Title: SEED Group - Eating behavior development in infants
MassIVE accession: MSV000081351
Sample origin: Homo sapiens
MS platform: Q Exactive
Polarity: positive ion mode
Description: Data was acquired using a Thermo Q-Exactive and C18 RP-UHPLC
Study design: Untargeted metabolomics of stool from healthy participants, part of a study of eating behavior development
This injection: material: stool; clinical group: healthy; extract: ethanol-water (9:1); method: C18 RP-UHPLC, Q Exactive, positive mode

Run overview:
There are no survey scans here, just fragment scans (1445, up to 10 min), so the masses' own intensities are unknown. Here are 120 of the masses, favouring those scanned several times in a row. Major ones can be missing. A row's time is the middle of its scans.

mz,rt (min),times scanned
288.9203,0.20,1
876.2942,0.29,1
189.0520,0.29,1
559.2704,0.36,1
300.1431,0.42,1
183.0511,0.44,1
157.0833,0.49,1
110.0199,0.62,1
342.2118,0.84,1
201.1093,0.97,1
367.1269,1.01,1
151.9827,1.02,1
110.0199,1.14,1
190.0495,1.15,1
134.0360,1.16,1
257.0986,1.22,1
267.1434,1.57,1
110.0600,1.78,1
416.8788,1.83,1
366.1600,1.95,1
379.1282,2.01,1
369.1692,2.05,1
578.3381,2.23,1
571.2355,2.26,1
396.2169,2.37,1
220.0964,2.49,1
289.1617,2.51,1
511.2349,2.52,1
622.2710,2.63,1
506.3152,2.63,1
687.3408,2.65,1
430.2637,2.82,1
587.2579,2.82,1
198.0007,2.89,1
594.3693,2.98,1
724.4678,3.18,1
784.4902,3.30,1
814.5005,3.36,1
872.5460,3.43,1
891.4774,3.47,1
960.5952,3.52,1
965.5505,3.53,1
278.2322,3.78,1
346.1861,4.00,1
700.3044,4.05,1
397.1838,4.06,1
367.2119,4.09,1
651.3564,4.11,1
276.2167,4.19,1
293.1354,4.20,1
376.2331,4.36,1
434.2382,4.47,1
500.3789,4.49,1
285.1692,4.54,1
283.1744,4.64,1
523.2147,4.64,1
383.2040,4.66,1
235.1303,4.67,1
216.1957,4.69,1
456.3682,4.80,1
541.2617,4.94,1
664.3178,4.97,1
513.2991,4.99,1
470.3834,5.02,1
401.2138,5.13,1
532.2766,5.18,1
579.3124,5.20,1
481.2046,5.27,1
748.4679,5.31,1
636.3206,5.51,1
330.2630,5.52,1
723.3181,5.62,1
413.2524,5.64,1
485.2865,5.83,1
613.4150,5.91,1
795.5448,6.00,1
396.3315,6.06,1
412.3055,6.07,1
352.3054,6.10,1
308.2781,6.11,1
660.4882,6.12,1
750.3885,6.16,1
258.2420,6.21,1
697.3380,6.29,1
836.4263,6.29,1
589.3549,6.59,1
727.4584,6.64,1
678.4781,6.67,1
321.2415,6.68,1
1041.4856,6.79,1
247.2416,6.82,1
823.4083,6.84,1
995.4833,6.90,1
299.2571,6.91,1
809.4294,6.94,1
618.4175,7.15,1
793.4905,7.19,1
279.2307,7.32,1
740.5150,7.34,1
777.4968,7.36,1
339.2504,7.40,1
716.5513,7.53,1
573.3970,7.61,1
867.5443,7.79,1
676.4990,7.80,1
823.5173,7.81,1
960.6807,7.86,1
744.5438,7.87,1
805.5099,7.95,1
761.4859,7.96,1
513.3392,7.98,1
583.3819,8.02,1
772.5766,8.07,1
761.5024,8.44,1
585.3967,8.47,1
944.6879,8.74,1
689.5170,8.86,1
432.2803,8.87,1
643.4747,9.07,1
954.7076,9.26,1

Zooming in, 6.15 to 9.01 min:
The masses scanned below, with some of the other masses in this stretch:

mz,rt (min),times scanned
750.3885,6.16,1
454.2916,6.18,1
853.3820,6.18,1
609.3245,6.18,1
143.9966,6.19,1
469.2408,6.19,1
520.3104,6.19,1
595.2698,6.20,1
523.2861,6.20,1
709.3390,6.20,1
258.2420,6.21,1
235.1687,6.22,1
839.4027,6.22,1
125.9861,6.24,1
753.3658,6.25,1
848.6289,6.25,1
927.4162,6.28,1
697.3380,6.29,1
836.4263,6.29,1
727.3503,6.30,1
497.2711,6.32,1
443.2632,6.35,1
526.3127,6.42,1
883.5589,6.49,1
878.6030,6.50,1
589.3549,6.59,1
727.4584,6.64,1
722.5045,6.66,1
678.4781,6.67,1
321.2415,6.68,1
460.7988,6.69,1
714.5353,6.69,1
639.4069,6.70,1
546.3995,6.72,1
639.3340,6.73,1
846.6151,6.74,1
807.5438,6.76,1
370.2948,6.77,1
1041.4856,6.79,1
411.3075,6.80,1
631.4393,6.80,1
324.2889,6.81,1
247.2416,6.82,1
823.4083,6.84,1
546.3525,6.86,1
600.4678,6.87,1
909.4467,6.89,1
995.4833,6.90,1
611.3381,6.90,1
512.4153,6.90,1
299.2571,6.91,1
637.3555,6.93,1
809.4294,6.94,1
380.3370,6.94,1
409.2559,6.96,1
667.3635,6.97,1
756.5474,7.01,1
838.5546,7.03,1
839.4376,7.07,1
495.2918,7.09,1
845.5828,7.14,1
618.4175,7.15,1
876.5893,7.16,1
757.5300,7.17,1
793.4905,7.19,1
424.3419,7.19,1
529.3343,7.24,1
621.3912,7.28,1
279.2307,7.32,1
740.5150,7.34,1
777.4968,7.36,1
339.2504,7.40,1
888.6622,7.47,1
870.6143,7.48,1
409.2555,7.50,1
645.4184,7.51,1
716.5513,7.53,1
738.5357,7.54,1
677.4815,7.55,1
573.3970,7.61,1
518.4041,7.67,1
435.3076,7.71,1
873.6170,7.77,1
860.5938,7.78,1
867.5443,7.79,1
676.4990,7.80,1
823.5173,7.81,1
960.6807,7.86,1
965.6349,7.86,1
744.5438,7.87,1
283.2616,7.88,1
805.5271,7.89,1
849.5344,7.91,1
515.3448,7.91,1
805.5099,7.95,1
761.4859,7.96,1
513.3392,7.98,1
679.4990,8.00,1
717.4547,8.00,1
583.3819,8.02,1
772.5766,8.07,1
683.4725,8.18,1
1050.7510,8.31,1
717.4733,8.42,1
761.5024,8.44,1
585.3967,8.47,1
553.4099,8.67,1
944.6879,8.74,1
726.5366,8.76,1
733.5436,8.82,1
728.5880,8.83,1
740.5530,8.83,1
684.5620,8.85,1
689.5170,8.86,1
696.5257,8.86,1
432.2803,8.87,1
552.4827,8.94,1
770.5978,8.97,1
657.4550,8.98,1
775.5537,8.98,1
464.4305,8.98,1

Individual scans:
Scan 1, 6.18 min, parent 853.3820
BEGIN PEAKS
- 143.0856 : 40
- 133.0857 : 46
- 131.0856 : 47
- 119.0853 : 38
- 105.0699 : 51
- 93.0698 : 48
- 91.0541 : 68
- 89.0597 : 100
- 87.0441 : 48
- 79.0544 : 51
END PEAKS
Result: By mass alone: 143.0856 C11H11+, 131.0856 C10H11+, 119.0853 C9H11+, 105.0699 C8H9+, 93.0698 C7H9+, 91.0541 C7H7+, 89.0597 C4H9O2+, 87.0441 C4H7O2+, 79.0544 C6H7+. Possible markers: 91.0541 (benzyl or tropylium), 89.0597 (polyethylene glycol unit).

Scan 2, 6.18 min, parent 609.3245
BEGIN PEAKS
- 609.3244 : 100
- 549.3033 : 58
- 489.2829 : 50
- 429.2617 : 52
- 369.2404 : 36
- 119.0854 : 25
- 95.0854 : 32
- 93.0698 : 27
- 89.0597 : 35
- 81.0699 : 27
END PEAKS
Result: Formula candidates: C32H49O11+, score 0.30. Mass differences fit C2H4O2 to 549.3033, C6H12O6 to 429.2617. By mass alone: 119.0854 C9H11+, 95.0854 C7H11+, 93.0698 C7H9+, 89.0597 C4H9O2+, 81.0699 C6H9+. Possible markers: 89.0597 (polyethylene glycol unit).

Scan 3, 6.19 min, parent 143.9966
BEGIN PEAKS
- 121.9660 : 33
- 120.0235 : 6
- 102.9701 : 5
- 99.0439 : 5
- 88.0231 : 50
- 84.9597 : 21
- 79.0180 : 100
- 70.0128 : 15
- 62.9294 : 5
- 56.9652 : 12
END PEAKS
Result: Likely inorganic or metal-containing ion. This scan alone may not settle the call.

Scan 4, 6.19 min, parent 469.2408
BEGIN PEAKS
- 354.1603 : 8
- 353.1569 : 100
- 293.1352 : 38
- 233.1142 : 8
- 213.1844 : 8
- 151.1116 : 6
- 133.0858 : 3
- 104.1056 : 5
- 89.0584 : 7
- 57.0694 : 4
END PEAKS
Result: Likely formula C22H38O9 ([M+Na]+, ion C22H38NaO9+).
Peaks:
  353.1569 = C16H26NaO7+ (C6H12O2 lost)
  293.1352 = C14H22NaO5+ (C8H16O4 lost)
  233.1142 = C12H18NaO3+
  213.1844 = C13H25O2+
  151.1116 = C10H15O+
  57.0694 = C4H9+

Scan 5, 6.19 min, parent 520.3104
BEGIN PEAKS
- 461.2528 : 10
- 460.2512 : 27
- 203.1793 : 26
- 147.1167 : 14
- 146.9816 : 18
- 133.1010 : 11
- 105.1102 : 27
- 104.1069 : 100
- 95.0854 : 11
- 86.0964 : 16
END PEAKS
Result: Formula candidates: C29H46NO5S+, score 0.10. By mass alone: 147.1167 C11H15+, 104.1069 C5H14NO+, 95.0854 C7H11+, 86.0964 C5H12N+. Possible markers: 104.1069 (choline), 86.0964 (leucine or isoleucine immonium).

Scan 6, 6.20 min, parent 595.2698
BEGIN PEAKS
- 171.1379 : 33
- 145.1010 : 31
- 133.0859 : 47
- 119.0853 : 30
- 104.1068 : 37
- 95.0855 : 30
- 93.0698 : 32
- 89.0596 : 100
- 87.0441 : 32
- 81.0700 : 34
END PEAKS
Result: By mass alone: 171.1379 C10H19O2+, 145.1010 C11H13+, 119.0853 C9H11+, 104.1068 C5H14NO+, 95.0855 C7H11+, 93.0698 C7H9+, 89.0596 C4H9O2+, 87.0441 C4H7O2+, 81.0700 C6H9+. Possible markers: 104.1068 (choline), 89.0596 (polyethylene glycol unit).

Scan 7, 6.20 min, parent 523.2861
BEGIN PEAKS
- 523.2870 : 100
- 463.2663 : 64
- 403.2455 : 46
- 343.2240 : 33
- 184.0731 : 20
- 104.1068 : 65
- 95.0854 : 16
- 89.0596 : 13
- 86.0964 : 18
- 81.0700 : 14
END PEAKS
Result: Formula candidates: C23H43N2O11+, score 0.25. Mass differences fit C2H4O2 to 463.2663, C6H12O6 to 343.2240. By mass alone: 104.1068 C5H14NO+, 95.0854 C7H11+, 89.0596 C4H9O2+, 86.0964 C5H12N+, 81.0700 C6H9+. Possible markers: 104.1068 (choline), 89.0596 (polyethylene glycol unit).

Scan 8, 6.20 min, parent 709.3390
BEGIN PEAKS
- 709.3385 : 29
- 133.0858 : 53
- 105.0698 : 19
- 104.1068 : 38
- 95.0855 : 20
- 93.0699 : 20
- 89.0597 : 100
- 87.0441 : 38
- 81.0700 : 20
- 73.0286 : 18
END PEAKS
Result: By mass alone: 105.0698 C8H9+, 104.1068 C5H14NO+, 95.0855 C7H11+, 93.0699 C7H9+, 89.0597 C4H9O2+, 87.0441 C4H7O2+, 81.0700 C6H9+, 73.0286 C3H5O2+. Possible markers: 104.1068 (choline), 89.0597 (polyethylene glycol unit).

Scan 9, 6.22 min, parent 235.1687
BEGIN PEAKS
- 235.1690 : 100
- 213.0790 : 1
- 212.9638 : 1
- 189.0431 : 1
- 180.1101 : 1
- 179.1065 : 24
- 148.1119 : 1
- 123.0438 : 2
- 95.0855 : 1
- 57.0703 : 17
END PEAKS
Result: Likely 3,5-Ditert-butyl-4-hydroxybenzaldehyde, CC(C)(C)c1cc(C=O)cc(C(C)(C)C)c1O (C15H22O2, [M+H]+).
Peaks:
  235.1690 = C15H23O2+ (precursor)
  179.1065 = C11H15O2+ (piece *c1cc(C=O)cc(C(C)(C)C)c1O)
  123.0438 = C7H7O2+ (C8H16 lost)
  57.0703 = C4H9+ (piece *C(C)(C)C)
Possible structures for C15H22O2 [M+H]+ (probability):
  3,5-Ditert-butyl-4-hydroxybenzaldehyde, CC(C)(C)c1cc(C=O)cc(C(C)(C)C)c1O (0.88)
  3,5-Di-tert-butylsalicylaldehyde, CC(C)(C)c1cc(C=O)c(O)c(C(C)(C)C)c1 (0.06)
  other (0.06)

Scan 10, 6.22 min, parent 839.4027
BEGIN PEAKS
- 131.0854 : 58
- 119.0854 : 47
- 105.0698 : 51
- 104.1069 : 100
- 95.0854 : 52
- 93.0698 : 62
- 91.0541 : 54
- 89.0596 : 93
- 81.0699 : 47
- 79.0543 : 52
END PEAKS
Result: By mass alone: 131.0854 C10H11+, 119.0854 C9H11+, 105.0698 C8H9+, 104.1069 C5H14NO+, 95.0854 C7H11+, 93.0698 C7H9+, 91.0541 C7H7+, 89.0596 C4H9O2+, 81.0699 C6H9+, 79.0543 C6H7+. Possible markers: 104.1069 (choline), 91.0541 (benzyl or tropylium), 89.0596 (polyethylene glycol unit).

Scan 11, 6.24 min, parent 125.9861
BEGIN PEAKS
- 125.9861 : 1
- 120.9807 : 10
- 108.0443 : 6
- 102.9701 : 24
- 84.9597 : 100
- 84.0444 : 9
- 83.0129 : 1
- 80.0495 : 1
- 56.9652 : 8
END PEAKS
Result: Probably not a sample metabolite as such: calcium adduct ion, CaC3H4NO2+.

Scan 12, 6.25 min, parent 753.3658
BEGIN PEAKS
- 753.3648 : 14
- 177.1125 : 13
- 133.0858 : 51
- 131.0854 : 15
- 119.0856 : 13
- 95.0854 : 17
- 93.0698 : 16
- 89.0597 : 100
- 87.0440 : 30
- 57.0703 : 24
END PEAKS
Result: Formula candidates: C38H57O15+, score 0.25. By mass alone: 131.0854 C10H11+, 119.0856 C9H11+, 95.0854 C7H11+, 93.0698 C7H9+, 89.0597 C4H9O2+, 87.0440 C4H7O2+, 57.0703 C4H9+. Possible markers: 89.0597 (polyethylene glycol unit).

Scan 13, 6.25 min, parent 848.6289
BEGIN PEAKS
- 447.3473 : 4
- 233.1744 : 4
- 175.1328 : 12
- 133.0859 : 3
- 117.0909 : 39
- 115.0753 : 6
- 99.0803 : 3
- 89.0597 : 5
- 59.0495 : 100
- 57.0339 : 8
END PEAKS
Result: Likely CC(O)COC(C)COC(C)COC(C)COC(C)COC(C)COC(C)COC(C)COC(C)COC(C)COC(C)COC(C)COC(C)COC(C)CO (C42H86O15, [M+NH4]+). Likely class: Organooxygen compounds.
Peaks:
  233.1744 = C12H25O4+
  175.1328 = C9H19O3+
  117.0909 = C6H13O2+
  115.0753 = C6H11O2+
  89.0597 = C4H9O2+ (piece *COC(C)CO)
  59.0495 = C3H7O+
  57.0339 = C3H5O+
Possible structures for C42H86O15 [M+NH4]+ (probability):
  CC(O)COC(C)COC(C)COC(C)COC(C)COC(C)COC(C)COC(C)COC(C)COC(C)COC(C)COC(C)COC(C)COC(C)CO (0.78)
  other (0.22)

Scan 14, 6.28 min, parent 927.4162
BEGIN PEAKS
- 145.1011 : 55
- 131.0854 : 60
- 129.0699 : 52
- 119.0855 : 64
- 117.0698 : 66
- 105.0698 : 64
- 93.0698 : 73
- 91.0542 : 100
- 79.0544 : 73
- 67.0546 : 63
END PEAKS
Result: By mass alone: 145.1011 C11H13+, 131.0854 C10H11+, 129.0699 C10H9+, 119.0855 C9H11+, 117.0698 C9H9+, 105.0698 C8H9+, 93.0698 C7H9+, 91.0542 C7H7+, 79.0544 C6H7+, 67.0546 C5H7+. Possible markers: 91.0542 (benzyl or tropylium).

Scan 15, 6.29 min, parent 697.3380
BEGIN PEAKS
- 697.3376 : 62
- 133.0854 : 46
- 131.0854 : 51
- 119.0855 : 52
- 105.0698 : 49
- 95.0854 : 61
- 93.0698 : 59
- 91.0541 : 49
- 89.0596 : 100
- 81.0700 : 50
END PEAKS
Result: Formula candidates: C30H53N2O16+, score 0.30; C42H49O9+, score 0.11. By mass alone: 131.0854 C10H11+, 119.0855 C9H11+, 105.0698 C8H9+, 95.0854 C7H11+, 93.0698 C7H9+, 91.0541 C7H7+, 89.0596 C4H9O2+, 81.0700 C6H9+. Possible markers: 91.0541 (benzyl or tropylium), 89.0596 (polyethylene glycol unit).

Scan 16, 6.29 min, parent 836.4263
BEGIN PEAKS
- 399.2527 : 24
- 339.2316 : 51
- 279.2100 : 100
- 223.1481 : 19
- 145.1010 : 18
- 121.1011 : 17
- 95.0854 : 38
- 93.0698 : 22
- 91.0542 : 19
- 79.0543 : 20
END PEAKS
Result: By mass alone: 145.1010 C11H13+, 121.1011 C9H13+, 95.0854 C7H11+, 93.0698 C7H9+, 91.0542 C7H7+, 79.0543 C6H7+. Possible markers: 91.0542 (benzyl or tropylium).

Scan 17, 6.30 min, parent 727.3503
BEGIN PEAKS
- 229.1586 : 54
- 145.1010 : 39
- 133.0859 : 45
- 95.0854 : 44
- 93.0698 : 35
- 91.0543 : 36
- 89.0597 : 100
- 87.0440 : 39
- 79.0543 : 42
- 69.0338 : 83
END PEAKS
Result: Formula candidates: C36H55O15+, score 0.26. By mass alone: 145.1010 C11H13+, 95.0854 C7H11+, 93.0698 C7H9+, 91.0543 C7H7+, 89.0597 C4H9O2+, 87.0440 C4H7O2+, 79.0543 C6H7+, 69.0338 C4H5O+. Possible markers: 91.0543 (benzyl or tropylium), 89.0597 (polyethylene glycol unit).

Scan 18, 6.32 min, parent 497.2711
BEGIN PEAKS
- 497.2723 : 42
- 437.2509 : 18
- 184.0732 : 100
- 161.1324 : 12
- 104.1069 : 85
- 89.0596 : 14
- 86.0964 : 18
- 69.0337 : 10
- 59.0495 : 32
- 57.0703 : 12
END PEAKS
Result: Mass differences fit C2H4O2 to 437.2509. By mass alone: 161.1324 C12H17+, 104.1069 C5H14NO+, 89.0596 C4H9O2+, 86.0964 C5H12N+, 69.0337 C4H5O+, 59.0495 C3H7O+, 57.0703 C4H9+. Possible markers: 104.1069 (choline).

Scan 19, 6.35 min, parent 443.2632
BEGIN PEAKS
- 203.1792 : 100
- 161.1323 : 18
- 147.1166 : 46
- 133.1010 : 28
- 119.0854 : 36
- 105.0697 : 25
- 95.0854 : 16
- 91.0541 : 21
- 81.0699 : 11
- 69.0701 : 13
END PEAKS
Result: Likely formula C23H38O8 ([M+H]+, ion C23H39O8+).
Peaks:
  203.1792 = C15H23+
  161.1323 = C12H17+
  147.1166 = C11H15+
  119.0854 = C9H11+
  105.0697 = C8H9+
  95.0854 = C7H11+
  91.0541 = C7H7+
  81.0699 = C6H9+
  69.0701 = C5H9+
Possible structures for C23H38O8 [M+H]+ (probability):
  Cochliobolin E, CC(=O)OCC1C2C(COC3OC(CO)C(O)C(O)C3O)=C(C)C1(C)CCC2C(C)C (0.20)
  other (0.80)

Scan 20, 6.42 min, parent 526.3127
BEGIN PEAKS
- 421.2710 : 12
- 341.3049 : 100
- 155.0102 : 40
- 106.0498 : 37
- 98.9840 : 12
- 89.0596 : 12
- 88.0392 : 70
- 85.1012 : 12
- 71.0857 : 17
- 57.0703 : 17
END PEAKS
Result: A weak lead: LPS 18:0, C24H48NO9P, [M+H]+. This scan alone may not settle the call.
Peaks:
  421.2710 = C21H42O6P+ (C3H7NO3 lost)
  341.3049 = C21H41O3+ (C3H8NO6P lost)
  155.0102 = C3H8O5P+
  106.0498 = C3H8NO3+
  98.9840 = H4O4P+
  89.0596 = C4H9O2+
  88.0392 = C3H6NO2+
  85.1012 = C6H13+
  71.0857 = C5H11+
  57.0703 = C4H9+

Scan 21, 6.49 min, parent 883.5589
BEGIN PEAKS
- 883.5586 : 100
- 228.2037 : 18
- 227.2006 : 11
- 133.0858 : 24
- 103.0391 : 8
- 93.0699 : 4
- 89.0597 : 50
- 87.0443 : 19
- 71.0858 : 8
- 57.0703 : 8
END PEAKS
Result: [M+Na]+ of C42H84O17; probably CCCCCCCCCCCC(=O)OCCOCCOCCOCCOCCOCCOCCOCCOCCOCCOCCOCCOCCOCCOCCO or a near isomer. This ion alone may not settle the call.
Peaks:
  883.5586 = C42H84NaO17+ (precursor)
  227.2006 = C14H27O2+
  103.0391 = C4H7O3+
  93.0699 = C7H9+
  89.0597 = C4H9O2+
  87.0443 = C4H7O2+
  71.0858 = C5H11+
  57.0703 = C4H9+

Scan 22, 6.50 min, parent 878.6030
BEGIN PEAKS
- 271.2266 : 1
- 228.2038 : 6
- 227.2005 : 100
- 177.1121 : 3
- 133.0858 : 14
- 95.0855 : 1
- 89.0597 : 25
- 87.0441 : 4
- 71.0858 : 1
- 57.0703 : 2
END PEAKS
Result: Appears at about the same time as scan 21, and the two masses fit one molecule, C42H84O17, as [M+Na]+ there and [M+NH4]+ here. [M+NH4]+ of C42H84O17; probably CCCCCCCCCCCC(=O)OCCOCCOCCOCCOCCOCCOCCOCCOCCOCCOCCOCCOCCOCCOCCO or a near isomer.
Peaks:
  227.2005 = C14H27O2+
  89.0597 = C4H9O2+
  87.0441 = C4H7O2+

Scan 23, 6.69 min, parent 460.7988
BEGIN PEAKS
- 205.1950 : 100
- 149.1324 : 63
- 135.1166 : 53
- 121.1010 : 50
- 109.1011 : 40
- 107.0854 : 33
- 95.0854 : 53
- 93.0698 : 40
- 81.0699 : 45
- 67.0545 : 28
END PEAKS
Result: By mass alone: 149.1324 C11H17+, 135.1166 C10H15+, 121.1010 C9H13+, 109.1011 C8H13+, 107.0854 C8H11+, 95.0854 C7H11+, 93.0698 C7H9+, 81.0699 C6H9+, 67.0545 C5H7+.

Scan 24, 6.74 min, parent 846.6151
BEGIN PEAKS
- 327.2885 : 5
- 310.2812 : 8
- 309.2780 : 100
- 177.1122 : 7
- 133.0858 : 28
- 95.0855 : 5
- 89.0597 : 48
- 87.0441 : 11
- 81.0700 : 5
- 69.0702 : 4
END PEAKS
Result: By mass alone: 89.0597 C4H9O2+, 87.0441 C4H7O2+. Possible markers: 89.0597 (polyethylene glycol unit).

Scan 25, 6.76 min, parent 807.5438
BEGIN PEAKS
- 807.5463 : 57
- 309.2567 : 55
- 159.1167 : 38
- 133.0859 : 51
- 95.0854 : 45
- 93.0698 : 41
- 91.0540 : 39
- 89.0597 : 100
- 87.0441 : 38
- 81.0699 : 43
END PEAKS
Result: Tentative composition C42H79O14+. This ion alone may not settle the call.
Peaks:
  807.5463 = C42H79O14+ (precursor)
  309.2567 = C23H33+
  159.1167 = C12H15+
  95.0854 = C7H11+
  93.0698 = C7H9+
  91.0540 = C7H7+
  89.0597 = C4H9O2+
  87.0441 = C4H7O2+
  81.0699 = C6H9+

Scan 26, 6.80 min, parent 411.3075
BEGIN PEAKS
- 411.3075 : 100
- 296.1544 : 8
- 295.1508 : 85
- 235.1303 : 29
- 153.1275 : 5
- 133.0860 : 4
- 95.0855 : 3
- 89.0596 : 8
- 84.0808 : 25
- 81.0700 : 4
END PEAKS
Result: By mass alone: 153.1275 C10H17O+, 89.0596 C4H9O2+, 84.0808 C5H10N+. Possible markers: 84.0808 (lysine or pipecolate immonium).

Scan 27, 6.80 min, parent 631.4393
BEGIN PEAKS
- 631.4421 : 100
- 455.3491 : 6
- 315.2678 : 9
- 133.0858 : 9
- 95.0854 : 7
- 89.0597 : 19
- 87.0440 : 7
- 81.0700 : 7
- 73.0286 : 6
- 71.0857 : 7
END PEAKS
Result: Likely formula C32H64O10 ([M+Na]+, ion C32H64NaO10+). This ion alone may not settle the call.
Peaks:
  631.4421 = C32H64NaO10+ (precursor)
  315.2678 = C22H35O+
  95.0854 = C7H11+
  89.0597 = C4H9O2+
  87.0440 = C4H7O2+
  81.0700 = C6H9+
  73.0286 = C3H5O2+
  71.0857 = C5H11+

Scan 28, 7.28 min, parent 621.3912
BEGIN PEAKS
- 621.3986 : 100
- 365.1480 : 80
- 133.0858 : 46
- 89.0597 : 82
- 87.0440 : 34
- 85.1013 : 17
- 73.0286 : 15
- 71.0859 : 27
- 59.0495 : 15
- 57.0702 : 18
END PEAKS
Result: By mass alone: 89.0597 C4H9O2+, 87.0440 C4H7O2+, 85.1013 C6H13+, 73.0286 C3H5O2+, 71.0859 C5H11+, 59.0495 C3H7O+, 57.0702 C4H9+. Possible markers: 89.0597 (polyethylene glycol unit).

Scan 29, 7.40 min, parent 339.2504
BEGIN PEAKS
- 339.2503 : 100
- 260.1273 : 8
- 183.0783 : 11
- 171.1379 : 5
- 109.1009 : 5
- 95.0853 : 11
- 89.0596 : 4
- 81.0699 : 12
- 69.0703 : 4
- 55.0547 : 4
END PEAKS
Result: Formula candidates: C18H36NaO4+, score 0.09. By mass alone: 171.1379 C10H19O2+, 109.1009 C8H13+, 95.0853 C7H11+, 89.0596 C4H9O2+, 81.0699 C6H9+, 69.0703 C5H9+, 55.0547 C4H7+. Possible markers: 89.0596 (polyethylene glycol unit).

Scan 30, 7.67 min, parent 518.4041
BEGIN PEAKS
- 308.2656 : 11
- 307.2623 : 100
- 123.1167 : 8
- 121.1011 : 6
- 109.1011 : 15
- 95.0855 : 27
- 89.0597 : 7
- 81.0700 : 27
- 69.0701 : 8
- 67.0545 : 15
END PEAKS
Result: The ion is C28H56NO7+. This scan alone may not settle the call. Much of the strong signal is not assigned to this ion.

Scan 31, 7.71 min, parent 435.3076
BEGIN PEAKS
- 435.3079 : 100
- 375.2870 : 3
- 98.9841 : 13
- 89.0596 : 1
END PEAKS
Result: Likely formula C24H44O5 ([M+Na]+, ion C24H44NaO5+). This scan alone may not settle the call.
Peaks:
  435.3079 = C24H44NaO5+ (precursor)
  375.2870 = C22H40NaO3+ (C2H4O2 lost)

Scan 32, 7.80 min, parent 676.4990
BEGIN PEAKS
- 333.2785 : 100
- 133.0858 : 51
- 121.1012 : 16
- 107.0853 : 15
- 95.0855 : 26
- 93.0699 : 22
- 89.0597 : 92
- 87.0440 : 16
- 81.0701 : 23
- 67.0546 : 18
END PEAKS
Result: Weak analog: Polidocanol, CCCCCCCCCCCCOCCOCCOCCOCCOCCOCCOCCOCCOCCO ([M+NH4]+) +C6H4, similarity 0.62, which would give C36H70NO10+. Formula candidates: C36H70NO10+, score 0.58. The first would be C36H66O10 as [M+NH4]+. Under C36H70NO10+: fragments: 333.2785 C22H37O2+, 121.1012 C9H13+, 107.0853 C8H11+, 95.0855 C7H11+, 93.0699 C7H9+, 87.0440 C4H7O2+, 81.0701 C6H9+, 67.0546 C5H7+.

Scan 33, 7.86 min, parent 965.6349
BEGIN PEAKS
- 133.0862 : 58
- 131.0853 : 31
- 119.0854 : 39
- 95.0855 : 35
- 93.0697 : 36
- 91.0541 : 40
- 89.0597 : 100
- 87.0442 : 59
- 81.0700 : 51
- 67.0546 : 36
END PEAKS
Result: By mass alone: 131.0853 C10H11+, 119.0854 C9H11+, 95.0855 C7H11+, 93.0697 C7H9+, 91.0541 C7H7+, 89.0597 C4H9O2+, 87.0442 C4H7O2+, 81.0700 C6H9+, 67.0546 C5H7+. Possible markers: 91.0541 (benzyl or tropylium), 89.0597 (polyethylene glycol unit).

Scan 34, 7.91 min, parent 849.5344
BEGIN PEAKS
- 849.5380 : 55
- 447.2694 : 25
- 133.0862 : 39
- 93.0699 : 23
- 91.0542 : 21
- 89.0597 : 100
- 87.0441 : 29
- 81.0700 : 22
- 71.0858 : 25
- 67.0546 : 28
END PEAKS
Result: Tentative composition C42H82KO14+. This ion alone may not settle the call.
Peaks:
  849.5380 = C42H82KO14+ (precursor)
  93.0699 = C7H9+
  91.0542 = C7H7+
  89.0597 = C4H9O2+
  87.0441 = C4H7O2+
  81.0700 = C6H9+
  71.0858 = C5H11+
  67.0546 = C5H7+

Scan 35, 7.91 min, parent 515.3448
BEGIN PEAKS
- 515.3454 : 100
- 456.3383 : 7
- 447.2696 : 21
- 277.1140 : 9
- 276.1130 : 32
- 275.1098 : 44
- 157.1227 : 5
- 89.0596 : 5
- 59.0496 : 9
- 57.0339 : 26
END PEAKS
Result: By mass alone: 157.1227 C9H17O2+, 89.0596 C4H9O2+, 59.0496 C3H7O+, 57.0339 C3H5O+.

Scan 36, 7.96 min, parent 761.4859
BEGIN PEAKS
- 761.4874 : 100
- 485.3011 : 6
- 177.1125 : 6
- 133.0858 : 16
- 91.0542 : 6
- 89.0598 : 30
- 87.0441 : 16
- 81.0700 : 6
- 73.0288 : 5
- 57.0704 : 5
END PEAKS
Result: By mass alone: 91.0542 C7H7+, 89.0598 C4H9O2+, 87.0441 C4H7O2+, 81.0700 C6H9+, 73.0288 C3H5O2+, 57.0704 C4H9+. Possible markers: 91.0542 (benzyl or tropylium), 89.0598 (polyethylene glycol unit).

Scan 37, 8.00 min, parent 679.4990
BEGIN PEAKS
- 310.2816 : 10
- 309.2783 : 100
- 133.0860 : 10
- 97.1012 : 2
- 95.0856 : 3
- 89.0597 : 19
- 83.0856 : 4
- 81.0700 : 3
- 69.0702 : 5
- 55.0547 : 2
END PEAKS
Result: Tentatively CCCCCCCCC=CCCCCCCCC(=O)OCCOCCOCCOCCOCCOCCOCCOCCOCCO or a related isomer (C36H70O11, [M+H]+).
Peaks:
  309.2783 = C20H37O2+
  89.0597 = C4H9O2+
  69.0702 = C5H9+

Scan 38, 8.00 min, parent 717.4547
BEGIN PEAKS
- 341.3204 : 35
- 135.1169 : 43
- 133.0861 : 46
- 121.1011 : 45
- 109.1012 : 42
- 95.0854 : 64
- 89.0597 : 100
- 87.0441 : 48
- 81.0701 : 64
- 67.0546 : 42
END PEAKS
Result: Comes out with scan 37, and the two masses fit one molecule, C36H70O11, as [M+H]+ there and [M+K]+ here. Tentatively CCCCCCCCC=CCCCCCCCC(=O)OCCOCCOCCOCCOCCOCCOCCOCCOCCO or a related isomer (C36H70O11, [M+K]+). This ion alone may not settle the call.
Peaks:
  341.3204 = C25H41+
  135.1169 = C10H15+
  121.1011 = C9H13+
  109.1012 = C8H13+
  95.0854 = C7H11+
  89.0597 = C4H9O2+
  87.0441 = C4H7O2+
  81.0701 = C6H9+
  67.0546 = C5H7+

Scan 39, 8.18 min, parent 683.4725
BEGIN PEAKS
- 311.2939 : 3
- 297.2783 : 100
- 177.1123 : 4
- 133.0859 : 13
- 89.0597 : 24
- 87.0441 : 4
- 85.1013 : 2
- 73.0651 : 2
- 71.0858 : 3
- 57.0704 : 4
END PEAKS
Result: Formula candidates: C38H67O10+, score 0.79. The first would be C38H66O10 as [M+H]+. By mass alone: 89.0597 C4H9O2+. Possible markers: 89.0597 (polyethylene glycol unit).

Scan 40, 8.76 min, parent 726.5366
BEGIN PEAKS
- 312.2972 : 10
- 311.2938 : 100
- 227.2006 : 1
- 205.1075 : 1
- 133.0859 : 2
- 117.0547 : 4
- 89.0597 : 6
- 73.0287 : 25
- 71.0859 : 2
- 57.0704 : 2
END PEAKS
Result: Tentatively CCCCCCCCCCCCCCCCCC(=O)OCCOCCOCCOCCOCCOCCOCCOCCOCCC(=O)O or a related isomer (C37H72O12, [M+NH4]+).
Peaks:
  311.2938 = C20H39O2+
  117.0547 = C5H9O3+
  89.0597 = C4H9O2+
  73.0287 = C3H5O2+

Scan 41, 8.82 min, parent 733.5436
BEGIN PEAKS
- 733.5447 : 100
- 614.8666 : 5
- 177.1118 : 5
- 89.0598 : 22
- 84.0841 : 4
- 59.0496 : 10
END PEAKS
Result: Tentatively CCCCCCCCCCCCCCCCCCOCCOCCOCCOCCOCCOCCOCCOCCOCCOCCO or a related isomer (C38H78O11, [M+Na]+). This ion alone may not settle the call.
Peaks:
  733.5447 = C38H78NaO11+ (precursor)
  59.0496 = C3H7O+

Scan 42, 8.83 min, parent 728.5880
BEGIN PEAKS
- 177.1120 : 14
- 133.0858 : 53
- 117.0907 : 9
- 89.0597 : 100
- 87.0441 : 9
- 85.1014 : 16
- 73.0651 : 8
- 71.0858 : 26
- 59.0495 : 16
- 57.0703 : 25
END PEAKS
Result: Appears at about the same time as scan 41, and together they fit one molecule, C38H78O11, as [M+Na]+ there and [M+NH4]+ here. Tentatively CCCCCCCCCCCCCCCCCCOCCOCCOCCOCCOCCOCCOCCOCCOCCOCCO or a related isomer (C38H78O11, [M+NH4]+).
Peaks:
  117.0907 = C6H13O2+
  87.0441 = C4H7O2+
  85.1014 = C6H13+
  73.0651 = C4H9O+
  71.0858 = C5H11+
  59.0495 = C3H7O+
  57.0703 = C4H9+

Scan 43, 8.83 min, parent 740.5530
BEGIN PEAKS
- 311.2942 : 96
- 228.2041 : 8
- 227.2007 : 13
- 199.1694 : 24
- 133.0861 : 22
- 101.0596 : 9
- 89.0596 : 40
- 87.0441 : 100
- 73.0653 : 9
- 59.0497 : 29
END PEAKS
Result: Formula candidates: C38H78NO12+, score 0.23. By mass alone: 101.0596 C5H9O2+, 89.0596 C4H9O2+, 87.0441 C4H7O2+, 73.0653 C4H9O+, 59.0497 C3H7O+. Possible markers: 89.0596 (polyethylene glycol unit).

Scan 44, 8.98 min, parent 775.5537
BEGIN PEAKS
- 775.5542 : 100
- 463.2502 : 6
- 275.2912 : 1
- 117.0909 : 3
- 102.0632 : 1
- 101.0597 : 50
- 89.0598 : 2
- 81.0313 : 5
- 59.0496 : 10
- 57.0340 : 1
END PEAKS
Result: Likely formula C40H80O12 ([M+Na]+, ion C40H80NaO12+). This ion alone may not settle the call.
Peaks:
  775.5542 = C40H80NaO12+ (precursor)
  463.2502 = C20H40NaO10+
  117.0909 = C6H13O2+
  101.0597 = C5H9O2+
  81.0313 = C3H6NaO+
  59.0496 = C3H7O+

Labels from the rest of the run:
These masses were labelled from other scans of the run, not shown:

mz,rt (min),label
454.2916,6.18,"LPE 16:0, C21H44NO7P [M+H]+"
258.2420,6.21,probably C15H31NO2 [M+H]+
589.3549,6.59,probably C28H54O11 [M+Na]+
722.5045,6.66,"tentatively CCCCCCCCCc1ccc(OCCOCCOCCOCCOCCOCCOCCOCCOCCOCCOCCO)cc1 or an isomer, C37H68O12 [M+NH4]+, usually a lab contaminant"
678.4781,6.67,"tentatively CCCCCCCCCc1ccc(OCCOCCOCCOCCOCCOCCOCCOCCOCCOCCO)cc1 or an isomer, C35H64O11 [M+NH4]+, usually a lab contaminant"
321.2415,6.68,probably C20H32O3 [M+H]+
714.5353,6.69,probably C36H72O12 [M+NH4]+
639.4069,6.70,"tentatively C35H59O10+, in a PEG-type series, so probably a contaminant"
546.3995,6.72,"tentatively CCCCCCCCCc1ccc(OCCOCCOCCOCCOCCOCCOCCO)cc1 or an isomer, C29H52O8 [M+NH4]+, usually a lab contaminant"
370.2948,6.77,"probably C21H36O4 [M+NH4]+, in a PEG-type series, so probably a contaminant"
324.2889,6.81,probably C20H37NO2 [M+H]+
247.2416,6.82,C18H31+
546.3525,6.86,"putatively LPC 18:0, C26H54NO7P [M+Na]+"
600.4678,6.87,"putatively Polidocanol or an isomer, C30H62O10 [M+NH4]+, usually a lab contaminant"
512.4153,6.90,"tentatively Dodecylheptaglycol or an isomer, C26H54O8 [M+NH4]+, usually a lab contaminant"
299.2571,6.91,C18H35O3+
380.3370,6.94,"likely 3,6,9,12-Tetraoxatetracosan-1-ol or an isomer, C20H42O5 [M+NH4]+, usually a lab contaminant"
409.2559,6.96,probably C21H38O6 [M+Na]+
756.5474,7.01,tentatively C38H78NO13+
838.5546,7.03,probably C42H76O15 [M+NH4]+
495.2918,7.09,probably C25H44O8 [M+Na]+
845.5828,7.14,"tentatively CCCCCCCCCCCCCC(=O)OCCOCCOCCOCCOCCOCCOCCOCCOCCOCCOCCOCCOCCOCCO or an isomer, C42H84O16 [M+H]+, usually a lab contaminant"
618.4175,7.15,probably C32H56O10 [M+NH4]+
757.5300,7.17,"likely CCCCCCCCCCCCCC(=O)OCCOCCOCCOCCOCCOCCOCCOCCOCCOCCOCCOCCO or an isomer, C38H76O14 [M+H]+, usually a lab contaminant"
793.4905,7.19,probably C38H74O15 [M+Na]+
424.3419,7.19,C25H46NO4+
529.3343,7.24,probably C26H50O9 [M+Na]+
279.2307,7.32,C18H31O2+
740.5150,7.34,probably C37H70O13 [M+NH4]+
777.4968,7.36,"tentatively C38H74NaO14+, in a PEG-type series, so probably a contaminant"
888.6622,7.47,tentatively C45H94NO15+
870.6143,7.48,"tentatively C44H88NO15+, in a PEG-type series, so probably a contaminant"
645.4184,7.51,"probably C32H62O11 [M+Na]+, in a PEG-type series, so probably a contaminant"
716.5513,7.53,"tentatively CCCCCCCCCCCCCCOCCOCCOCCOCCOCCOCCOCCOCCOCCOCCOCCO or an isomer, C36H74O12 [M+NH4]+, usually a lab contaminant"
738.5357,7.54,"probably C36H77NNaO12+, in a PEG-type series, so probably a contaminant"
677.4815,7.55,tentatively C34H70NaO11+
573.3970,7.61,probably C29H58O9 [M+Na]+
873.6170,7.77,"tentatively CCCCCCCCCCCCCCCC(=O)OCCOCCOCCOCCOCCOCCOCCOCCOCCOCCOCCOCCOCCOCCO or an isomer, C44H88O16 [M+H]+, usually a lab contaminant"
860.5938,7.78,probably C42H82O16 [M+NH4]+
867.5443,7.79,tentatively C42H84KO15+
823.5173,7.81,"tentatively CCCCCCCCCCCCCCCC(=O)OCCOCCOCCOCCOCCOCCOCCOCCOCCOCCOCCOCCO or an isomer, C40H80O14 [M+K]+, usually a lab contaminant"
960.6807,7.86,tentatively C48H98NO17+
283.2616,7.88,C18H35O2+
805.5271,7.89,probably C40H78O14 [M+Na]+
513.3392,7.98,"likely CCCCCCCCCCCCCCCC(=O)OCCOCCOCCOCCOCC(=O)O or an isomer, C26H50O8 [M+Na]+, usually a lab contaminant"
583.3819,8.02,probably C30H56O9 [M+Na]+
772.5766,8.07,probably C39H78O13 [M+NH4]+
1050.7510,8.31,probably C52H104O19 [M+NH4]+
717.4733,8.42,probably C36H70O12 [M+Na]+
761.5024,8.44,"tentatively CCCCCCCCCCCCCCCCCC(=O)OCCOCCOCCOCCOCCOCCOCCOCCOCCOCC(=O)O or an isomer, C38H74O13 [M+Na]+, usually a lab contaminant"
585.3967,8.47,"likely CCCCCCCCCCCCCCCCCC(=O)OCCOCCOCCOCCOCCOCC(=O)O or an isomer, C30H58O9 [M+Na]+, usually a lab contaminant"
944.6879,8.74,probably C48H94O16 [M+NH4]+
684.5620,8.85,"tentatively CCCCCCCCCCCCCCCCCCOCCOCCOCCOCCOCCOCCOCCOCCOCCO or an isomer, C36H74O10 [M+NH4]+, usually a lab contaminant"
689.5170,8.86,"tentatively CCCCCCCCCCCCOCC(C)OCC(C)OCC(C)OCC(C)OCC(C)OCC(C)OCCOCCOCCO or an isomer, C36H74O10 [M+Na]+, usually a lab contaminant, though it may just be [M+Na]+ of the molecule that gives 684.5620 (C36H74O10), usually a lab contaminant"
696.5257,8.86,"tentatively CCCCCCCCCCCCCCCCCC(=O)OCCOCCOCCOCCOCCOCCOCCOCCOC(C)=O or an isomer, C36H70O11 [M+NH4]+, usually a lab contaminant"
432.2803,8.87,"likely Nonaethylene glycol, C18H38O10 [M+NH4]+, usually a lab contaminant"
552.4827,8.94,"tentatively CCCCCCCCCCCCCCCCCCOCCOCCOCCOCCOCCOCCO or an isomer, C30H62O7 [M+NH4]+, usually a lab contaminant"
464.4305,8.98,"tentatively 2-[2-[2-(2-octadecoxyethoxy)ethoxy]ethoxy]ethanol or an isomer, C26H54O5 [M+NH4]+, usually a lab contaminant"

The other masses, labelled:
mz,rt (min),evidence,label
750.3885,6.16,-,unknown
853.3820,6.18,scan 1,unknown
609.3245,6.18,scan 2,unknown
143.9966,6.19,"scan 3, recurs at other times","probably an inorganic or metal-containing ion (perhaps background, or a peak's tail)"
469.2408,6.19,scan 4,probably C22H38O9 [M+Na]+
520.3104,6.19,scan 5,unknown
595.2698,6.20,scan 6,unknown
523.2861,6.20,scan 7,unknown
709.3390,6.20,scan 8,unknown
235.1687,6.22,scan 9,"likely 3,5-Ditert-butyl-4-hydroxybenzaldehyde, C15H22O2 [M+H]+, usually a lab contaminant"
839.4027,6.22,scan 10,unknown
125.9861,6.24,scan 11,probably a calcium adduct ion
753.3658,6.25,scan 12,unknown
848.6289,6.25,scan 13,"likely CC(O)COC(C)COC(C)COC(C)COC(C)COC(C)COC(C)COC(C)COC(C)COC(C)COC(C)COC(C)COC(C)COC(C)CO, C42H86O15 [M+NH4]+, usually a lab contaminant"
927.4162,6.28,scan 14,unknown
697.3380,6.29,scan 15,unknown
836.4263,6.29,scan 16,unknown
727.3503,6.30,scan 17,unknown
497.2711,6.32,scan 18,unknown
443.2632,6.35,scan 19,probably C23H38O8 [M+H]+
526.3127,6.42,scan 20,"tentatively LPS 18:0, C24H48NO9P [M+H]+"
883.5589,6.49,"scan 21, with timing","probably [M+Na]+ of the molecule that gives 878.6030 (C42H84O17), usually a lab contaminant"
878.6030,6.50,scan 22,"likely CCCCCCCCCCCC(=O)OCCOCCOCCOCCOCCOCCOCCOCCOCCOCCOCCOCCOCCOCCOCCO or an isomer, C42H84O17 [M+NH4]+, usually a lab contaminant"
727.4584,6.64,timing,"probably [M+Na]+ of the molecule that gives 722.5045 (C37H68O12), usually a lab contaminant"
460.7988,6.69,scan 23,unknown
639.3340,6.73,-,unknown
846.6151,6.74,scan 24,unknown
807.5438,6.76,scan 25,tentatively C42H79O14+
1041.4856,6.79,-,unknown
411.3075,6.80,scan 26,unknown
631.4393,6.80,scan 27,probably C32H64O10 [M+Na]+
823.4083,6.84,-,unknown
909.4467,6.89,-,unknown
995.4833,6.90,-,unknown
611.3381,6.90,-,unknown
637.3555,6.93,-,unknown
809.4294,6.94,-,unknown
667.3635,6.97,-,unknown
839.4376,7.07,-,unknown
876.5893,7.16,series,"likely a PEG-type polymer or detergent, one of a series 44.026 Da apart in neutral mass"
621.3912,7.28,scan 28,unknown
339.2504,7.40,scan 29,unknown
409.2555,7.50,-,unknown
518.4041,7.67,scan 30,probably C28H56NO7+ (the spectrum may be mixed)
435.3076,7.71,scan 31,probably C24H44O5 [M+Na]+
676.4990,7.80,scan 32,unknown
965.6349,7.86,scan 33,unknown
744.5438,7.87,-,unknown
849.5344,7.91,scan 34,tentatively C42H82KO14+
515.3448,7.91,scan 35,unknown
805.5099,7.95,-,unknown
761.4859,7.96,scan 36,unknown
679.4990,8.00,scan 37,"tentatively CCCCCCCCC=CCCCCCCCC(=O)OCCOCCOCCOCCOCCOCCOCCOCCOCCO or an isomer, C36H70O11 [M+H]+, usually a lab contaminant"
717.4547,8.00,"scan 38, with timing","probably [M+K]+ of the molecule that gives 679.4990 (C36H70O11), usually a lab contaminant"
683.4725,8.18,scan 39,unknown
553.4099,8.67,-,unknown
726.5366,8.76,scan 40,"tentatively CCCCCCCCCCCCCCCCCC(=O)OCCOCCOCCOCCOCCOCCOCCOCCOCCC(=O)O or an isomer, C37H72O12 [M+NH4]+, usually a lab contaminant"
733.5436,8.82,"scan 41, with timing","probably [M+Na]+ of the molecule that gives 728.5880 (C38H78O11), usually a lab contaminant"
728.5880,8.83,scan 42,"tentatively CCCCCCCCCCCCCCCCCCOCCOCCOCCOCCOCCOCCOCCOCCOCCOCCO or an isomer, C38H78O11 [M+NH4]+, usually a lab contaminant"
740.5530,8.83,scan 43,unknown
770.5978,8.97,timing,probably [M+NH4]+ of the molecule that gives 775.5537 (C40H80O12)
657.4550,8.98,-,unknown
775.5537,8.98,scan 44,probably C40H80O12 [M+Na]+

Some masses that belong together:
- At 6.50 min, 2 masses probably come from one molecule, likely CCCCCCCCCCCC(=O)OCCOCCOCCOCCOCCOCCOCCOCCOCCOCCOCCOCCOCCOCCOCCO or an isomer (C42H84O17), usually a lab contaminant: 878.6030 [M+NH4]+ and 883.5589 [M+Na]+.
- At 6.66 min, 2 masses probably come from one molecule, tentatively CCCCCCCCCc1ccc(OCCOCCOCCOCCOCCOCCOCCOCCOCCOCCOCCO)cc1 or an isomer (C37H68O12), usually a lab contaminant: 722.5045 [M+NH4]+ and 727.4584 [M+Na]+.
- At 8.00 min, 2 masses probably come from one molecule, tentatively CCCCCCCCC=CCCCCCCCC(=O)OCCOCCOCCOCCOCCOCCOCCOCCOCCO or an isomer (C36H70O11), usually a lab contaminant: 679.4990 [M+H]+ and 717.4547 [M+K]+.
- At 8.83 min, 2 masses probably come from one molecule, tentatively CCCCCCCCCCCCCCCCCCOCCOCCOCCOCCOCCOCCOCCOCCOCCOCCO or an isomer (C38H78O11), usually a lab contaminant: 728.5880 [M+NH4]+ and 733.5436 [M+Na]+.
- At 8.98 min, 2 masses probably come from one molecule, C40H80O12: 775.5537 [M+Na]+ and 770.5978 [M+NH4]+.